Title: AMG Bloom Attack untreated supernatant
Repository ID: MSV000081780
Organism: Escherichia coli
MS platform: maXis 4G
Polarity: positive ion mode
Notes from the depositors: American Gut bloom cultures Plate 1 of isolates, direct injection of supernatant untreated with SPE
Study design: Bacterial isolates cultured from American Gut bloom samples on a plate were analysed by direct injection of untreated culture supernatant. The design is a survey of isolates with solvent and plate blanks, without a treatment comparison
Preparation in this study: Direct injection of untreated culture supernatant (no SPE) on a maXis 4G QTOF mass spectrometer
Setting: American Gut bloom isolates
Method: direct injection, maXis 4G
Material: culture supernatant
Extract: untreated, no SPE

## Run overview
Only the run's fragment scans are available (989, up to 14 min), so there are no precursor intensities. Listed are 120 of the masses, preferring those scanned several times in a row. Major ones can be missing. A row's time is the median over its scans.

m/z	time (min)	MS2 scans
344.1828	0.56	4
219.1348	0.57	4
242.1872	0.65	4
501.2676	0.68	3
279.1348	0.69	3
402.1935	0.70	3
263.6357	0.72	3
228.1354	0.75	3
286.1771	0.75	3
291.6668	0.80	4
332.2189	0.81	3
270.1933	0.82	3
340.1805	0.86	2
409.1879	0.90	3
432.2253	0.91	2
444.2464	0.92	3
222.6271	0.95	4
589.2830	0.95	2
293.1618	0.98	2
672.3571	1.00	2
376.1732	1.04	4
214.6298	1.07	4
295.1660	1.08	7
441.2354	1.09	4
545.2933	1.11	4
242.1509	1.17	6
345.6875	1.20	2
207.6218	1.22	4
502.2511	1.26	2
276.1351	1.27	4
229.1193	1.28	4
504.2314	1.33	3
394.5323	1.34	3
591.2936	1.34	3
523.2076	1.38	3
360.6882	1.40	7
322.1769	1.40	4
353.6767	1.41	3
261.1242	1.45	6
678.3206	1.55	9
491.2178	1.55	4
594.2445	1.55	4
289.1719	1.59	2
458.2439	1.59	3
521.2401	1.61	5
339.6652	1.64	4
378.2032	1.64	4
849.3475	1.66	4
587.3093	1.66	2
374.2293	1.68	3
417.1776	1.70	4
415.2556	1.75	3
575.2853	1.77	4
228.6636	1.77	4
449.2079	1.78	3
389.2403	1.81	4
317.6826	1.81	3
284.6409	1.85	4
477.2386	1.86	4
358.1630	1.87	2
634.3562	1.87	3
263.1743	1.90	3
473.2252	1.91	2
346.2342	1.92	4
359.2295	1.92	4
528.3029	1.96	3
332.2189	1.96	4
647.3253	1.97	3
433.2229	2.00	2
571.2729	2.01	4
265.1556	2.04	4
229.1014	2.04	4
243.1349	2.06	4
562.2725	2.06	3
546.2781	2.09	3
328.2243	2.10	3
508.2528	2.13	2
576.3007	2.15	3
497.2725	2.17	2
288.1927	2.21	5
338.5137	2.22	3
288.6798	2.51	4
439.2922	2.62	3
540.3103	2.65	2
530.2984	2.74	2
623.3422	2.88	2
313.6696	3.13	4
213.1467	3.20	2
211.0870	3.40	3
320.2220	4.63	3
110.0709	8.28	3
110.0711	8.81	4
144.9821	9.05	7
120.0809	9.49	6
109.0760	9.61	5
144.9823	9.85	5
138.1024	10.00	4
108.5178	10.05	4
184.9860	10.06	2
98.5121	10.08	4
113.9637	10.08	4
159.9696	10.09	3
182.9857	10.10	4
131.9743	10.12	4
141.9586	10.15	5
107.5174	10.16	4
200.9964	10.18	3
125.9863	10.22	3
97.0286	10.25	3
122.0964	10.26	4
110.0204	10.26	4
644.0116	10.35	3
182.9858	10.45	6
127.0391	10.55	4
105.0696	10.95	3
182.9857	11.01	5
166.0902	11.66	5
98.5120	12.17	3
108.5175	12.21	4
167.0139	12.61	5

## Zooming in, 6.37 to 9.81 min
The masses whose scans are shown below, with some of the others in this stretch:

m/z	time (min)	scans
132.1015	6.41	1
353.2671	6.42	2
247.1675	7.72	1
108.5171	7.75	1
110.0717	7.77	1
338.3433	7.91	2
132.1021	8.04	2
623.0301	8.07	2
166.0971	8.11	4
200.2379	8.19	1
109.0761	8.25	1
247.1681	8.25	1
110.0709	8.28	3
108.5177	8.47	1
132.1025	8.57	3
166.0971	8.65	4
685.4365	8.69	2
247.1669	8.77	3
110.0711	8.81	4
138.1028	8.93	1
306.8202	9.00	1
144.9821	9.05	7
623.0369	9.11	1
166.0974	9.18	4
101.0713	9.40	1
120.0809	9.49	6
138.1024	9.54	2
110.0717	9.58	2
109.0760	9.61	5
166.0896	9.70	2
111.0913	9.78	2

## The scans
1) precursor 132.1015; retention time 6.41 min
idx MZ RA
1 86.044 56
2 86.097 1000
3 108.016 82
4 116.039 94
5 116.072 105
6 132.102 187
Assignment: Ion C6H14NO2+, likely [M+H]+ of C6H13NO2; structure open. Class: Carboxylic acids and derivatives.
Annotated peaks:
- m/z 86.097 C5H12N+ (CH2O2 lost)
- m/z 132.102 precursor
Possible structures for C6H13NO2 [M+H]+ (probability):
- Leucine, CC(C)CC(N)C(=O)O: 0.11
- Isoleucine, CCC(C)C(N)C(=O)O: 0.03
- not listed: 0.86

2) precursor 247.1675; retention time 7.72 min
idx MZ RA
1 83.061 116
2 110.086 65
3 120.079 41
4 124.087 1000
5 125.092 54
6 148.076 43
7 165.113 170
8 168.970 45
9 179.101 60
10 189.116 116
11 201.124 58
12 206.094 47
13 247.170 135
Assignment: Composition C12H19N6+; not identified further. A better scan would help confirm this.
Annotated peaks:
- m/z 83.061 C4H7N2+
- m/z 124.087 C6H10N3+
- m/z 165.113 C8H13N4+ (C4H6N2 lost)
- m/z 247.170 precursor

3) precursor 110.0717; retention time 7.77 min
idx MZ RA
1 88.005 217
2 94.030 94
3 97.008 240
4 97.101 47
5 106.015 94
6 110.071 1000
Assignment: Ion C5H8N3+, likely [M+H]+ of C5H7N3; structure open.

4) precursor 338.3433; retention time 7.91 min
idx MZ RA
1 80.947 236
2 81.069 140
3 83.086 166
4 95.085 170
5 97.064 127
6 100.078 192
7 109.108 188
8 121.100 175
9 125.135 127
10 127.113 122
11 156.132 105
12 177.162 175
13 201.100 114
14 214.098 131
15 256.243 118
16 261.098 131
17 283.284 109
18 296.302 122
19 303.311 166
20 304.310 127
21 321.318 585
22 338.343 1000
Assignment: Composition C22H44NO+; not identified further. A better scan would help confirm this.

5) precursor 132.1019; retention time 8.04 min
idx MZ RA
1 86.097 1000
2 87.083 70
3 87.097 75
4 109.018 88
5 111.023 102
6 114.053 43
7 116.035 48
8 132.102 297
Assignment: [M+H]+ of C6H13NO2; a weak lead is Leucine, CC(C)CC(N)C(=O)O or something close to it. Class: Carboxylic acids and derivatives. A better scan would help confirm this.
Annotated peaks:
- m/z 86.097 C5H12N+ (CH2O2 lost)
- m/z 132.102 precursor

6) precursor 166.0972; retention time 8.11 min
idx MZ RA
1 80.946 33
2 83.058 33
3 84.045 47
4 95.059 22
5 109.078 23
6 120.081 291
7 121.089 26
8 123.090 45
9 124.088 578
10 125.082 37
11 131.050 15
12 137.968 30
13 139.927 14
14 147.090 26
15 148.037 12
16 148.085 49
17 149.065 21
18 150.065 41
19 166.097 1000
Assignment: Composition C8H12N3O+; not identified further. A better scan would help confirm this.

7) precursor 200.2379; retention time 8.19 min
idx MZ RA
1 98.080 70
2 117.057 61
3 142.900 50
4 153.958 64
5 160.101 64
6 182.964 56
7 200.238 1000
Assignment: Tentative composition C13H30N+.

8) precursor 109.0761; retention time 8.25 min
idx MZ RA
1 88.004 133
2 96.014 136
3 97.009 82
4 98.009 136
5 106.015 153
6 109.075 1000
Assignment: Ion C6H9N2+, likely [M+H]+ of C6H8N2; structure open.

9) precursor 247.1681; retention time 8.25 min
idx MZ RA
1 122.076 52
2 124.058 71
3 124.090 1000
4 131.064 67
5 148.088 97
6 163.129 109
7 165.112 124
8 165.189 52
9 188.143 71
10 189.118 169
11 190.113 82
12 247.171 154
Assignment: Tentative composition C12H19N6+. A better scan would help confirm this. Much of the strong signal is not assigned to this ion.

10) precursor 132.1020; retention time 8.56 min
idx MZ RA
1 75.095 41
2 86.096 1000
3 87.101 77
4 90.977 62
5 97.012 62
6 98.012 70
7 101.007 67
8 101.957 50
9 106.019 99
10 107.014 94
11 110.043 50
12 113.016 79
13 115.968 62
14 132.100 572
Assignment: Precursor loses CH2O2 to 86.096. Fragments with one fitting formula: 86.096 C5H12N+. Commonly read as 86.096 (leucine or isoleucine immonium), though other structures fit. Ranked ion formulas (unconfirmed): C6H14NO2+ 0.09.

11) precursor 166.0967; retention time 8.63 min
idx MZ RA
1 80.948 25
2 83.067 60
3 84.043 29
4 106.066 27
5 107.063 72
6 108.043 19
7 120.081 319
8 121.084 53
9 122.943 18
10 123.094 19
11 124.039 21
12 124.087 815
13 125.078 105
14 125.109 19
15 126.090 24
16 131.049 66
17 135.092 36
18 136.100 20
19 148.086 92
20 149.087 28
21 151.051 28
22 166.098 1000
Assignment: Ion C8H12N3O+, likely [M+H]+ of C8H11N3O; structure open. A better scan would help confirm this.
Annotated peaks:
- m/z 124.087 C6H10N3+ (C2H2O lost)
- m/z 148.086 C8H10N3+ (H2O lost)
- m/z 166.098 precursor

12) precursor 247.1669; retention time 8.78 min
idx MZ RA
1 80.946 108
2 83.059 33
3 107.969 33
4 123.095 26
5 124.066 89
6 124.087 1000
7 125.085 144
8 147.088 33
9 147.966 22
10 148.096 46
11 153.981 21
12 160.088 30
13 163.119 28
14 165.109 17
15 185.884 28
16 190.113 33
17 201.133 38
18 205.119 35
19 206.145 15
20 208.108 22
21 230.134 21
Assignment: Tentative composition C12H19N6+. A better scan would help confirm this.
Annotated peaks:
- m/z 124.087 C6H10N3+

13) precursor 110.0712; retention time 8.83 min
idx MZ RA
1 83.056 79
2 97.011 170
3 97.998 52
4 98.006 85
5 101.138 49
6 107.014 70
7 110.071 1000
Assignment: Tentative composition C5H8N3+. A better scan would help confirm this.

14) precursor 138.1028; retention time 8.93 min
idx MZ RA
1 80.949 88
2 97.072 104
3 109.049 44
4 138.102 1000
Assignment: Ion C7H12N3+, likely [M+H]+ of C7H11N3; structure open.

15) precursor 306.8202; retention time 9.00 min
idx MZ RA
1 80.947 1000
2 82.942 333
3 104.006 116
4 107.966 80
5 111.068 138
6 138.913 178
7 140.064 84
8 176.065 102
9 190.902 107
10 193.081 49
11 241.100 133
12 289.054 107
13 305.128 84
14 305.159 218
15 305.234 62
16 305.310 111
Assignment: Likely inorganic or metal-containing ion. A better scan would help confirm this.

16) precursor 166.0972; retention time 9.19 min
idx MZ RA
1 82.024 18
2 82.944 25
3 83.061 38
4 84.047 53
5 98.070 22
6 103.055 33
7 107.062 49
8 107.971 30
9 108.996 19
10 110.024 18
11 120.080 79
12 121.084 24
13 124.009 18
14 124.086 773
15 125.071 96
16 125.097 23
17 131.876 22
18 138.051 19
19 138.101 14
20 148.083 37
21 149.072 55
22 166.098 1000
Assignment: Ion C8H12N3O+, likely [M+H]+ of C8H11N3O; structure open. A better scan would help confirm this.
Annotated peaks:
- m/z 83.061 C4H7N2+ (C4H5NO lost)
- m/z 124.086 C6H10N3+ (C2H2O lost)
- m/z 125.071 C6H9N2O+ (C2H3N lost)
- m/z 149.072 C8H9N2O+ (NH3 lost)
- m/z 166.098 precursor

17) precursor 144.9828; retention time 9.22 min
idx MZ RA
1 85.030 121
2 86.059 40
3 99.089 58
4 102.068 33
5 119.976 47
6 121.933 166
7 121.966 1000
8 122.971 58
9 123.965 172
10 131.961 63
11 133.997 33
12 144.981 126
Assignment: Likely inorganic or metal-containing ion.

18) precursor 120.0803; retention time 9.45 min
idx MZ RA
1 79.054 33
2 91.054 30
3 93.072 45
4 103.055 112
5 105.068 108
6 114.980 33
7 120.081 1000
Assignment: Composition C8H10N+; not identified further. A better scan would help confirm this.

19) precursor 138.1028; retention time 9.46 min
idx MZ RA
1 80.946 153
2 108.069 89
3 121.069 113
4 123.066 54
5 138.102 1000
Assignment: Ion C7H12N3+, likely [M+H]+ of C7H11N3; structure open.

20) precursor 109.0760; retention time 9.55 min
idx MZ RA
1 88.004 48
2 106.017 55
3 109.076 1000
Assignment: Tentative composition C6H9N2+. A better scan would help confirm this.

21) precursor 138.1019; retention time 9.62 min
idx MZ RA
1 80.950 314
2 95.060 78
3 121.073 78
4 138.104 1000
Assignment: Tentative composition C7H12N3+. A better scan would help confirm this.

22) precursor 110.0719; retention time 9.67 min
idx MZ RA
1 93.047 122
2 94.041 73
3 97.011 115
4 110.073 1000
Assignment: Ion C5H8N3+, likely [M+H]+ of C5H7N3; structure open.

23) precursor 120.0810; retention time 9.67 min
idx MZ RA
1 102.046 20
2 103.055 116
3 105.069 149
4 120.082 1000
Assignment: Composition C8H10N+; not identified further.

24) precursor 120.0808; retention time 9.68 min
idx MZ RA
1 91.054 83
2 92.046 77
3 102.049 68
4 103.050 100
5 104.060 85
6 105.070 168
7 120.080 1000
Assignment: Composition C8H10N+; not identified further. A better scan would help confirm this.

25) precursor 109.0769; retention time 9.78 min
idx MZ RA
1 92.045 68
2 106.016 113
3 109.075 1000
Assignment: Tentative composition C6H9N2+. A better scan would help confirm this.

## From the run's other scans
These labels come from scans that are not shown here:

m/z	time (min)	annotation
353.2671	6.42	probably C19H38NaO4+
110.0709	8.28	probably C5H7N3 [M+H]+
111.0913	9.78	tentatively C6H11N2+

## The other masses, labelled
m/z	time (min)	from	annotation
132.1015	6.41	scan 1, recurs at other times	probably C6H13NO2 [M+H]+ (perhaps background, or a peak's tail)
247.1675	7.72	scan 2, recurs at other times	probably C12H19N6+ (perhaps background, or a peak's tail)
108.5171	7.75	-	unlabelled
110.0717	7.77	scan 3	probably C5H7N3 [M+H]+
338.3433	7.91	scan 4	probably C22H44NO+
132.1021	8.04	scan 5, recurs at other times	tentatively Leucine or an isomer, C6H13NO2 [M+H]+ (perhaps background, or a peak's tail)
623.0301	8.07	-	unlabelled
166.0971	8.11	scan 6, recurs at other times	probably C8H12N3O+ (perhaps background, or a peak's tail)
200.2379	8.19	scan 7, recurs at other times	tentatively C13H30N+ (perhaps background, or a peak's tail)
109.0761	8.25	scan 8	probably C6H8N2 [M+H]+
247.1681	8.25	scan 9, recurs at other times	tentatively C12H19N6+ (the spectrum may be mixed) (perhaps background, or a peak's tail)
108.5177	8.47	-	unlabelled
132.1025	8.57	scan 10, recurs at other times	unlabelled (perhaps background, or a peak's tail)
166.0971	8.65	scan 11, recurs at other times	probably C8H11N3O [M+H]+ (perhaps background, or a peak's tail)
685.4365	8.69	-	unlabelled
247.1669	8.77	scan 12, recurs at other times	tentatively C12H19N6+ (perhaps background, or a peak's tail)
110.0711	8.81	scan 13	tentatively C5H8N3+
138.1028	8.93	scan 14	probably C7H11N3 [M+H]+
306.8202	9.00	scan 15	probably an inorganic or metal-containing ion
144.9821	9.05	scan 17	probably an inorganic or metal-containing ion
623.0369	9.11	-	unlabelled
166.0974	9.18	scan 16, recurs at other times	probably C8H11N3O [M+H]+ (perhaps background, or a peak's tail)
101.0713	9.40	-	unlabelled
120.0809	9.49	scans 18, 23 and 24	probably C8H10N+
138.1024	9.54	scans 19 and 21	probably C7H11N3 [M+H]+
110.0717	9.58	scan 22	probably C5H7N3 [M+H]+
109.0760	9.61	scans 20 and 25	tentatively C6H9N2+
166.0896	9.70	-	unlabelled